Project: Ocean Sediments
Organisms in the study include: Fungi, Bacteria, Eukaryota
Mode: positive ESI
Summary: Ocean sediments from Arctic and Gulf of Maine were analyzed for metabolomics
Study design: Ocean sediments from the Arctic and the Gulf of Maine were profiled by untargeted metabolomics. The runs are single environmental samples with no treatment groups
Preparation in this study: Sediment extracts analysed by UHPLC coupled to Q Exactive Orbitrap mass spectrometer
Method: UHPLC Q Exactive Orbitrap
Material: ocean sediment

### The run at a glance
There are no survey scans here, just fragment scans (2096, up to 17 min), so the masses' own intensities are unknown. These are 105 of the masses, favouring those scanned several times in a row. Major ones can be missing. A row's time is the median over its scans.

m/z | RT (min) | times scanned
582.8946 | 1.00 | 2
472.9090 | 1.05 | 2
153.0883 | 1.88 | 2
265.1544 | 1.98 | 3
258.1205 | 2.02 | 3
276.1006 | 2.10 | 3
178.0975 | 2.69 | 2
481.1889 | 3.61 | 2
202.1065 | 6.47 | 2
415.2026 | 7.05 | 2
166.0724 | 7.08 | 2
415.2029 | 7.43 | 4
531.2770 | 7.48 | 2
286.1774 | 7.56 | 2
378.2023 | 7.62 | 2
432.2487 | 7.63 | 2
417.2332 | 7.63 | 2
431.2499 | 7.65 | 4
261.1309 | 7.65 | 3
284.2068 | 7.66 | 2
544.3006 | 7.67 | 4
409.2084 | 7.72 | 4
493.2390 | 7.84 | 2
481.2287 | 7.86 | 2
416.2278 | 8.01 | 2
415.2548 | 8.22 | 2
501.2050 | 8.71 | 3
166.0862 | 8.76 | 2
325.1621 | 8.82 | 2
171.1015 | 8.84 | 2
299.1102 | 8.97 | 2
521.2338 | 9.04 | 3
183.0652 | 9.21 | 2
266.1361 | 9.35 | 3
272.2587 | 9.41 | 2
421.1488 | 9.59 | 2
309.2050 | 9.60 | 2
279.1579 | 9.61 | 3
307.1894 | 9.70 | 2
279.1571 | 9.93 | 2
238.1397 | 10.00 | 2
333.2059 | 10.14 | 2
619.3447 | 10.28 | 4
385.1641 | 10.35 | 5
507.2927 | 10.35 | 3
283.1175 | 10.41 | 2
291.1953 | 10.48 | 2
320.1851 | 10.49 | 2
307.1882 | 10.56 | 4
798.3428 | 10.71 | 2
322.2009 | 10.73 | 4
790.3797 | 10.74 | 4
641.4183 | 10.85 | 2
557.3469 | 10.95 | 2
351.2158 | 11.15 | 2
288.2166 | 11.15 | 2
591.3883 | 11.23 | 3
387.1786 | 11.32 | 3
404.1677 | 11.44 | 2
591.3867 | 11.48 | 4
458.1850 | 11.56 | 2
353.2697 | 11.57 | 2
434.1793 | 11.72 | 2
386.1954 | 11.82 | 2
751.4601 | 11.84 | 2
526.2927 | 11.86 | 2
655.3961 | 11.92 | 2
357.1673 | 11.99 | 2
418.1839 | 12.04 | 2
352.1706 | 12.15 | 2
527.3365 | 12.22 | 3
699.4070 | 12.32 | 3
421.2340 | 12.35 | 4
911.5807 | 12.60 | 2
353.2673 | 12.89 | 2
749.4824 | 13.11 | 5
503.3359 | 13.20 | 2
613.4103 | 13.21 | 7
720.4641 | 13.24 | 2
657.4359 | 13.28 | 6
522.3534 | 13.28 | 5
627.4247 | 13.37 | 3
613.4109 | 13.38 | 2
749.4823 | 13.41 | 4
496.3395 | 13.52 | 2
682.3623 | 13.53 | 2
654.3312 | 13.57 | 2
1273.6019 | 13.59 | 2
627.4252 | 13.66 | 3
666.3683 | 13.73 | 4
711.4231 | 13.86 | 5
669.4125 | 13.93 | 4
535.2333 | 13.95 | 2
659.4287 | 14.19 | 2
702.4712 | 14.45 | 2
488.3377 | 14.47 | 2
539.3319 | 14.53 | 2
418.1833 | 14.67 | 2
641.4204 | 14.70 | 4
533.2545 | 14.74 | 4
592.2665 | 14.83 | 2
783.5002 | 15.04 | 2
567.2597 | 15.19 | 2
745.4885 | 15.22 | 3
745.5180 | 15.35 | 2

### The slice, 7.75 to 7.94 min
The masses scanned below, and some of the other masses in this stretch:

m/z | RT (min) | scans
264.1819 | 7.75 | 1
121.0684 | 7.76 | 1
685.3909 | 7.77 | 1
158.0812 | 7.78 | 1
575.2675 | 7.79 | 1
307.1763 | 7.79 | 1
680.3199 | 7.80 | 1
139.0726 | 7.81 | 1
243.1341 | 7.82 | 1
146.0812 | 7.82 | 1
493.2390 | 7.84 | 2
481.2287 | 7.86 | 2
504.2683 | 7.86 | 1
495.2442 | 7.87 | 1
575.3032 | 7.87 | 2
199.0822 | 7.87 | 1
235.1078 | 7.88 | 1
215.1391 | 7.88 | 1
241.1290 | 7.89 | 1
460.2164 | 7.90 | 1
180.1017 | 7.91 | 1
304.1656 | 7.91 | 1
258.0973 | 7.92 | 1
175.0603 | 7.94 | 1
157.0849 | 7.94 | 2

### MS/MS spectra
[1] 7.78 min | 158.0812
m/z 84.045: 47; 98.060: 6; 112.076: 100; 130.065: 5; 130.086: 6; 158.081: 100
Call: The ion is C7H12NO3+.
Candidates, with the chance of each: 2-(ethylamino)pentanedioic acid, CCNC(CCC(=O)O)C(=O)O as [M+H-H2O]+ 0.10 | 1-ethyl-5-oxopyrrolidine-2-carboxylic acid, CCN1C(=O)CCC1C(=O)O as [M+H]+ 0.06 | not listed 0.84
Peaks: 158.081 C7H12NO3+ precursor | 130.086 C6H12NO2+ loss of CO | 112.076 C6H10NO+ loss of CH2O2 | 98.060 C5H8NO+ loss of C2H4O2 | 84.045 C4H6NO+ loss of C3H6O2

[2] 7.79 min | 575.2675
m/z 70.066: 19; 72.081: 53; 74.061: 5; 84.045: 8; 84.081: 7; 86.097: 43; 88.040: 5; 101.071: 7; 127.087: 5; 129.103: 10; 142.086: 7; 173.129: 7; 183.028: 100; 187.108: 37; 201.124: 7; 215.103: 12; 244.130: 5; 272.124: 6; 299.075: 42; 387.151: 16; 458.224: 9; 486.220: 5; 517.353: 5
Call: Fragments with one fitting formula: 173.129 C8H17N2O2+, 142.086 C7H12NO2+, 129.103 C6H13N2O+, 127.087 C6H11N2O+, 101.071 C4H9N2O+, 86.097 C5H12N+, 84.045 C4H6NO+. Possible markers: 86.097 (leucine or isoleucine immonium). No formula scored well. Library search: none.

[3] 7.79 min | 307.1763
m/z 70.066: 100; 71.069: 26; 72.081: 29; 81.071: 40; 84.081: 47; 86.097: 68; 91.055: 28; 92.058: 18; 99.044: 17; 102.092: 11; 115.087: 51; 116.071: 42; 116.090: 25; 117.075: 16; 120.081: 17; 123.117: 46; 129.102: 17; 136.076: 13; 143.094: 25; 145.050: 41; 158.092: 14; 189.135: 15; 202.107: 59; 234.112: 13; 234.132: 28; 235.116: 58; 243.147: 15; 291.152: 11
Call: Best ion formula, uncertain: C15H23N4O3+. The call may need more than this one scan.
Peaks: 234.112 C11H14N4O2+• | 189.135 C7H17N4O2+ loss of C8H6O | 158.092 C6H12N3O2+ loss of C9H11NO | 136.076 C8H10NO+ loss of C7H13N3O2 | 129.102 C6H13N2O+ loss of C9H10N2O2 | 123.117 C9H15+ loss of C6H8N4O3 | 120.081 C8H10N+ loss of C7H13N3O3 | 116.071 C5H10NO2+ loss of C10H13N3O | 115.087 C5H11N2O+ loss of C10H12N2O2 | 102.092 C5H12NO+ | 99.044 C5H7O2+ | 91.055 C7H7+ | 86.097 C5H12N+ | 84.081 C5H10N+ | 81.071 C6H9+ | 72.081 C4H10N+ | 70.066 C4H8N+

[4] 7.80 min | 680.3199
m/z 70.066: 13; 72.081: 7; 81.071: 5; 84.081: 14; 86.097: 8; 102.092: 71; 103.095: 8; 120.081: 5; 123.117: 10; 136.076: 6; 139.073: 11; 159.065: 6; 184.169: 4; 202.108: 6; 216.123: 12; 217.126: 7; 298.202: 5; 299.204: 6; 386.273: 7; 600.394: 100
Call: Fragments with one fitting formula: 136.076 C8H10NO+, 123.117 C9H15+, 102.092 C5H12NO+, 86.097 C5H12N+, 84.081 C5H10N+, 72.081 C4H10N+, 70.066 C4H8N+. No formula scored well. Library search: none.

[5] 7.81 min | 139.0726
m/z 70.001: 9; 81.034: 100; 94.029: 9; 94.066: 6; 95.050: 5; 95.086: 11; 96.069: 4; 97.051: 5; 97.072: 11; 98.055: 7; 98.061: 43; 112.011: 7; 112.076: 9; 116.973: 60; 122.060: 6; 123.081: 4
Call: Best ion formula, uncertain: C4H7N6+. The call may need more than this one scan. Some main peaks are unassigned, so the spectrum may be mixed.

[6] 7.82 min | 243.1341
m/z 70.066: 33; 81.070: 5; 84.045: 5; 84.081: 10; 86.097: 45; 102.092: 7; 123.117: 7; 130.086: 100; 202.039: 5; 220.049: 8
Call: The ion is C11H19N2O4+.
Peaks: 130.086 C6H12NO2+ loss of C5H7NO2 | 123.117 C9H15+ loss of C2H4N2O4 | 102.092 C5H12NO+ loss of C6H7NO3 | 86.097 C5H12N+ loss of C6H7NO4 | 84.081 C5H10N+ loss of C6H9NO4 | 84.045 C4H6NO+ loss of C7H13NO3 | 81.070 C6H9+ loss of C5H10N2O4 | 70.066 C4H8N+ loss of C7H11NO4

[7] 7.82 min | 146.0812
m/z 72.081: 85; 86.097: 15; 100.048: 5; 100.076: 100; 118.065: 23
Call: Likely formula C6H11NO3 ([M+H]+, ion C6H12NO3+). Class: Carboxylic acids and derivatives.
Peaks: 100.076 C5H10NO+ loss of CH2O2 | 72.081 C4H10N+ loss of C2H2O3

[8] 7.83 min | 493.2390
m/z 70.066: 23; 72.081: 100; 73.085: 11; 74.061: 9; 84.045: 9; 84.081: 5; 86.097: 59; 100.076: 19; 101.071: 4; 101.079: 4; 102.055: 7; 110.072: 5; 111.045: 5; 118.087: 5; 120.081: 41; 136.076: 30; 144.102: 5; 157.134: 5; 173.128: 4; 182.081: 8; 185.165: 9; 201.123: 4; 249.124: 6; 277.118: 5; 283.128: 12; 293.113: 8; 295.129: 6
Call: Fragments with one fitting formula: 157.134 C8H17N2O+, 144.102 C7H14NO2+, 136.076 C8H10NO+, 120.081 C8H10N+, 111.045 C6H7O2+, 102.055 C4H8NO2+, 100.076 C5H10NO+, 86.097 C5H12N+, 84.081 C5H10N+, 84.045 C4H6NO+, 74.061 C3H8NO+. Possible markers: 136.076 (tyrosine immonium), 120.081 (phenylalanine immonium), 86.097 (leucine or isoleucine immonium). No formula scored well. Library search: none.

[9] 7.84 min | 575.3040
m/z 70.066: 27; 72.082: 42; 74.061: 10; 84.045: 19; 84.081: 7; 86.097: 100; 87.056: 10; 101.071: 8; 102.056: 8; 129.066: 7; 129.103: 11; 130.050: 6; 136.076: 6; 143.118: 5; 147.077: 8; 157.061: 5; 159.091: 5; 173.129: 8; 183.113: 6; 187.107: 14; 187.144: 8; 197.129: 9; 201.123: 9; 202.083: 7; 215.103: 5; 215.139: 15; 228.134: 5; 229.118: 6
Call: Fragments with one fitting formula: 173.129 C8H17N2O2+, 157.061 C6H9N2O3+, 147.077 C5H11N2O3+, 143.118 C7H15N2O+, 136.076 C8H10NO+, 130.050 C5H8NO3+, 129.103 C6H13N2O+, 129.066 C5H9N2O2+, 102.056 C4H8NO2+, 101.071 C4H9N2O+, 87.056 C3H7N2O+, 86.097 C5H12N+, 84.081 C5H10N+, 84.045 C4H6NO+, 74.061 C3H8NO+. Possible markers: 86.097 (leucine or isoleucine immonium), 84.045 (glutamate or glutamine fragment). No formula scored well. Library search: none.

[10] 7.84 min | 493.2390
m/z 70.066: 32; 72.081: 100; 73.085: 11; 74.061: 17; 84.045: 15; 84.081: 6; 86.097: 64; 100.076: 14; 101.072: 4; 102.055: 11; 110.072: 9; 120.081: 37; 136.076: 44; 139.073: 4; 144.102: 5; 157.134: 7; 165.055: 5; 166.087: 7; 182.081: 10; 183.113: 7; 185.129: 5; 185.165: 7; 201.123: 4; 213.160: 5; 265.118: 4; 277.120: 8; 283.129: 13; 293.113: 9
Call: Fragments with one fitting formula: 166.087 C9H12NO2+, 157.134 C8H17N2O+, 144.102 C7H14NO2+, 136.076 C8H10NO+, 120.081 C8H10N+, 110.072 C5H8N3+, 102.055 C4H8NO2+, 100.076 C5H10NO+, 86.097 C5H12N+, 84.081 C5H10N+, 84.045 C4H6NO+. Possible markers: 136.076 (tyrosine immonium), 120.081 (phenylalanine immonium), 86.097 (leucine or isoleucine immonium). No formula scored well. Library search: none.

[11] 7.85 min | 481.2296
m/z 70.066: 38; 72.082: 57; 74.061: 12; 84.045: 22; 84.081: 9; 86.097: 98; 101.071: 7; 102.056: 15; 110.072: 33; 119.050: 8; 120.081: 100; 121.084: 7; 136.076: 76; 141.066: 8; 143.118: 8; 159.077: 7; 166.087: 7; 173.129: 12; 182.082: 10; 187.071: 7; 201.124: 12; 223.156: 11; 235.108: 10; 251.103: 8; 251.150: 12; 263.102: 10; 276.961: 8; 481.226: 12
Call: Fragments with one fitting formula: 173.129 C8H17N2O2+, 159.077 C6H11N2O3+, 143.118 C7H15N2O+, 141.066 C6H9N2O2+, 136.076 C8H10NO+, 120.081 C8H10N+, 110.072 C5H8N3+, 102.056 C4H8NO2+, 101.071 C4H9N2O+, 86.097 C5H12N+, 84.081 C5H10N+, 84.045 C4H6NO+. Possible markers: 136.076 (tyrosine immonium), 120.081 (phenylalanine immonium), 110.072 (histidine immonium). No formula scored well. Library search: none.

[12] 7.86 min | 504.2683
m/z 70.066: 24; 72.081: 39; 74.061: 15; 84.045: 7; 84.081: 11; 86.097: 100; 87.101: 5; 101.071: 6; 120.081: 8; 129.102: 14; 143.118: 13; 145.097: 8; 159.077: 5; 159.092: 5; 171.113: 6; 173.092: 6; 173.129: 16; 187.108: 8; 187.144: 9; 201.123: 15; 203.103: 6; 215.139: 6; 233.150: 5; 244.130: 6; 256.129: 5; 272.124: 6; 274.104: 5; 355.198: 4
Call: Fragments with one fitting formula: 173.129 C8H17N2O2+, 173.092 C7H13N2O3+, 171.113 C8H15N2O2+, 159.092 C10H11N2+, 159.077 C6H11N2O3+, 145.097 C6H13N2O2+, 143.118 C7H15N2O+, 129.102 C6H13N2O+, 120.081 C8H10N+, 101.071 C4H9N2O+, 86.097 C5H12N+, 84.081 C5H10N+, 84.045 C4H6NO+. Possible markers: 86.097 (leucine or isoleucine immonium). No formula scored well. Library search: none.

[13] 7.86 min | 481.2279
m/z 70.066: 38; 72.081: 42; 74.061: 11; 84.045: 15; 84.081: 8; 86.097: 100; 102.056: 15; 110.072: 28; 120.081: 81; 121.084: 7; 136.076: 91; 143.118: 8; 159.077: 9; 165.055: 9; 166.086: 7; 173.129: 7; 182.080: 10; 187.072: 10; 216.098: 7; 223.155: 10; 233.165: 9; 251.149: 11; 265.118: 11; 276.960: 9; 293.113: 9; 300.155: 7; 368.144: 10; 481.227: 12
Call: Fragments with one fitting formula: 173.129 C8H17N2O2+, 159.077 C6H11N2O3+, 143.118 C7H15N2O+, 136.076 C8H10NO+, 120.081 C8H10N+, 110.072 C5H8N3+, 102.056 C4H8NO2+, 86.097 C5H12N+, 84.081 C5H10N+, 84.045 C4H6NO+. Possible markers: 136.076 (tyrosine immonium), 120.081 (phenylalanine immonium), 110.072 (histidine immonium). No formula scored well. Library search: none.

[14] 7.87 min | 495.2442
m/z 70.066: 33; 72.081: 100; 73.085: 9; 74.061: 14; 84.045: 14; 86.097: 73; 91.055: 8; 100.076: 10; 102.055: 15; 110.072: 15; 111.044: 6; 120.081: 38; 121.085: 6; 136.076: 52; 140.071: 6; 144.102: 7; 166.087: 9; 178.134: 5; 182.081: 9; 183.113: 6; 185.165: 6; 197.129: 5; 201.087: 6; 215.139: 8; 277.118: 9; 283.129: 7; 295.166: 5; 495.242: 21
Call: Best ion formula, uncertain: C23H35N4O8+. The call may need more than this one scan.
Candidates for C23H34N4O8 [M+H]+, with the chance of each: CC(C)CC(NC(=O)C(CO)NC(=O)C(N)CCC(=O)O)C(=O)NC(Cc1ccccc1)C(=O)O (in silico) 0.11 | not listed 0.89
Peaks: 495.242 C23H35N4O8+ precursor | 295.166 C15H23N2O4+ | 283.129 C13H19N2O5+ | 277.118 C14H17N2O4+ | 215.139 C10H19N2O3+ | 201.087 C8H13N2O4+ | 197.129 C10H17N2O2+ | 185.165 C10H21N2O+ | 183.113 C9H15N2O2+ | 182.081 C9H12NO3+ | 178.134 C10H16N3+ | 166.087 C9H12NO2+ | 144.102 C7H14NO2+ | 140.071 C7H10NO2+ | 136.076 C8H10NO+ | 120.081 C8H10N+ | 111.044 C6H7O2+ | 110.072 C5H8N3+ | 102.055 C4H8NO2+ | 100.076 C5H10NO+ | 91.055 C7H7+ | 86.097 C5H12N+ | 84.045 C4H6NO+ | 74.061 C3H8NO+ | 72.081 C4H10N+ | 70.066 C4H8N+

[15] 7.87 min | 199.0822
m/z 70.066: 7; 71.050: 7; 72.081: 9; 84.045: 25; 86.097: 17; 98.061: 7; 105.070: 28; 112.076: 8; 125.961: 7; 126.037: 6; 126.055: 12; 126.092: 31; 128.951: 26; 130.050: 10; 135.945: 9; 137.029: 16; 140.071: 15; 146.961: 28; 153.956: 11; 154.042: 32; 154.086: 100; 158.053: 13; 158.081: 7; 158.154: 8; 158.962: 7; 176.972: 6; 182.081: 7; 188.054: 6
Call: Fragments with one fitting formula: 158.081 C7H12NO3+, 154.086 C8H12NO2+, 140.071 C7H10NO2+, 130.050 C5H8NO3+, 126.092 C7H12NO+, 126.055 C6H8NO2+, 98.061 C5H8NO+, 84.045 C4H6NO+, 72.081 C4H10N+. Possible markers: 84.045 (glutamate or glutamine fragment). No formula scored well. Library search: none.

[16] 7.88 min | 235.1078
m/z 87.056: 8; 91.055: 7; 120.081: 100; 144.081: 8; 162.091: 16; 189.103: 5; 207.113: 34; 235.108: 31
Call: Tentatively CYCLO(-PHE-SER), O=C1NC(Cc2ccccc2)C(=O)NC1CO or a related isomer (C12H14N2O3, [M+H]+).
Peaks: 235.108 C12H15N2O3+ precursor | 207.113 C11H15N2O2+ loss of CO | 189.103 C11H13N2O+ loss of CH2O2 | 162.091 C10H12NO+ loss of C2H3NO2 | 144.081 C10H10N+ loss of C2H5NO3 | 120.081 C8H10N+ loss of C4H5NO3 | 91.055 C7H7+ loss of C5H8N2O3 | 87.056 C3H7N2O+ loss of C9H8O2

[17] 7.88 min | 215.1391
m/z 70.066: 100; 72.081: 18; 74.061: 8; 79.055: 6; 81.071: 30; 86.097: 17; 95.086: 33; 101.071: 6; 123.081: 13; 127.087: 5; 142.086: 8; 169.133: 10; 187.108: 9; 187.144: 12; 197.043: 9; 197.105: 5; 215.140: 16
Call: Likely formula C10H18N2O3 ([M+H]+, ion C10H19N2O3+).
Candidates for C10H18N2O3 [M+H]+, with the chance of each: H-Pro-Val-OH, CC(C)C(NC(=O)C1CCCN1)C(=O)O 0.16 | not listed 0.84
Peaks: 215.140 C10H19N2O3+ precursor | 187.144 C9H19N2O2+ loss of CO | 187.108 C8H15N2O3+ loss of C2H4 | 169.133 C9H17N2O+ loss of CH2O2 | 142.086 C7H12NO2+ loss of C3H7NO | 127.087 C6H11N2O+ loss of C4H8O2 | 123.081 C8H11O+ loss of C2H8N2O2 | 101.071 C4H9N2O+ loss of C6H10O2 | 95.086 C7H11+ loss of C3H8N2O3 | 86.097 C5H12N+ loss of C5H7NO3 | 81.071 C6H9+ loss of C4H10N2O3 | 79.055 C6H7+ loss of C4H12N2O3 | 74.061 C3H8NO+ loss of C7H11NO2 | 72.081 C4H10N+ loss of C6H9NO3 | 70.066 C4H8N+ loss of C6H11NO3

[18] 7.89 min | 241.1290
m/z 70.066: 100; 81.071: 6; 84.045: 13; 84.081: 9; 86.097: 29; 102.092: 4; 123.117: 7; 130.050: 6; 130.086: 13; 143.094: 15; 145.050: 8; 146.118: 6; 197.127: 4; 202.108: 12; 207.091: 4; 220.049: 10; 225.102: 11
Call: Fragments with one fitting formula: 146.118 C7H16NO2+, 130.086 C6H12NO2+, 130.050 C5H8NO3+, 86.097 C5H12N+, 84.081 C5H10N+, 84.045 C4H6NO+. Possible markers: 86.097 (leucine or isoleucine immonium). No formula scored well. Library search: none.

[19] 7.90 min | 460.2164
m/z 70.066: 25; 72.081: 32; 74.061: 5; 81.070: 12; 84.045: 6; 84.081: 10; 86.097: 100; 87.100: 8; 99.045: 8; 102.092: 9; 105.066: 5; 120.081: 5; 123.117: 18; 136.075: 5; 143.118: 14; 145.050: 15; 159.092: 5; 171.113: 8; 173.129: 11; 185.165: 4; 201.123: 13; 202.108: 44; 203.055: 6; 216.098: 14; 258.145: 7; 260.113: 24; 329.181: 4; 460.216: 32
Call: Fragments with one fitting formula: 173.129 C8H17N2O2+, 171.113 C8H15N2O2+, 145.050 C6H9O4+, 143.118 C7H15N2O+, 123.117 C9H15+, 105.066 C3H9N2O2+, 102.092 C5H12NO+, 99.045 C5H7O2+, 86.097 C5H12N+, 84.081 C5H10N+, 84.045 C4H6NO+, 81.070 C6H9+. Possible markers: 86.097 (leucine or isoleucine immonium). No formula scored well. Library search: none.

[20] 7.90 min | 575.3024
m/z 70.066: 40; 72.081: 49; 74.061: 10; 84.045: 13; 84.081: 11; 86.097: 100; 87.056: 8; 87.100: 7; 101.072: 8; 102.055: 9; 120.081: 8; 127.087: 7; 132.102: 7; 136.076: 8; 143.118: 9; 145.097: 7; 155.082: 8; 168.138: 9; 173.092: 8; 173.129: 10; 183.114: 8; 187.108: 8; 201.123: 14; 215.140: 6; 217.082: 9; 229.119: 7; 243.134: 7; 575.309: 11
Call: Fragments with one fitting formula: 173.129 C8H17N2O2+, 173.092 C7H13N2O3+, 155.082 C7H11N2O2+, 145.097 C6H13N2O2+, 143.118 C7H15N2O+, 136.076 C8H10NO+, 132.102 C6H14NO2+, 127.087 C6H11N2O+, 120.081 C8H10N+, 102.055 C4H8NO2+, 101.072 C4H9N2O+, 87.056 C3H7N2O+, 86.097 C5H12N+, 84.081 C5H10N+, 84.045 C4H6NO+, 74.061 C3H8NO+. Possible markers: 86.097 (leucine or isoleucine immonium). No formula scored well. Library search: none.

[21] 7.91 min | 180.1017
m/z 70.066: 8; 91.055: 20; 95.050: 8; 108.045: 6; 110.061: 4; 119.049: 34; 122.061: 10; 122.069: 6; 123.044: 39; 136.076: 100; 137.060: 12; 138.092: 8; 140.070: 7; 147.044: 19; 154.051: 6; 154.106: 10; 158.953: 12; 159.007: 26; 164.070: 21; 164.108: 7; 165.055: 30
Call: The ion is C10H14NO2+. May be an in-source fragment.
Peaks: 164.070 C9H10NO2+ loss of CH4 | 140.070 C7H10NO2+ loss of C3H4 | 138.092 C8H12NO+ loss of C2H2O | 137.060 C8H9O2+ loss of C2H5N | 136.076 C8H10NO+ loss of C2H4O | 123.044 C7H7O2+ loss of C3H7N | 122.061 C7H8NO+ loss of C3H6O | 119.049 C8H7O+ loss of C2H7NO | 110.061 C6H8NO+ loss of C4H6O | 108.045 C6H6NO+ loss of C4H8O | 95.050 C6H7O+ loss of C4H7NO | 91.055 C7H7+ loss of C3H7NO2 | 70.066 C4H8N+ loss of C6H6O2

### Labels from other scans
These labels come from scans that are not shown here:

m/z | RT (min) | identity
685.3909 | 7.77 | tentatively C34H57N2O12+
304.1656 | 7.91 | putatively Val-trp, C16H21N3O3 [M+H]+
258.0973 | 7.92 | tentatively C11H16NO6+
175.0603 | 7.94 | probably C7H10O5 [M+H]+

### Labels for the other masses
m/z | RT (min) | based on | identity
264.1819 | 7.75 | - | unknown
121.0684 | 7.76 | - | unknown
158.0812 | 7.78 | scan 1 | C7H12NO3+
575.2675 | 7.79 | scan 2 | unknown
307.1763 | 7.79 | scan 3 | tentatively C15H23N4O3+
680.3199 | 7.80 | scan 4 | unknown
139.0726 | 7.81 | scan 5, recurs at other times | tentatively C4H7N6+ (the spectrum may be mixed) (perhaps background, or a peak's tail)
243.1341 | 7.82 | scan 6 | C11H19N2O4+
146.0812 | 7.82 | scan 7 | probably C6H11NO3 [M+H]+
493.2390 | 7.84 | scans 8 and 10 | unknown
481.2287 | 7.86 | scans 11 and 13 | unknown
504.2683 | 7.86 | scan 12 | unknown
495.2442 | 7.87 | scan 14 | tentatively C23H35N4O8+
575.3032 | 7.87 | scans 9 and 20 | unknown
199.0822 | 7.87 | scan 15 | unknown
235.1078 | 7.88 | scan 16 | tentatively CYCLO(-PHE-SER) or an isomer, C12H14N2O3 [M+H]+
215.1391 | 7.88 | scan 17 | probably C10H18N2O3 [M+H]+
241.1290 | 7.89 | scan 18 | unknown
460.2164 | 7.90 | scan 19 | unknown
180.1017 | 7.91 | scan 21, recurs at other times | C10H14NO2+ (perhaps background, or a peak's tail)
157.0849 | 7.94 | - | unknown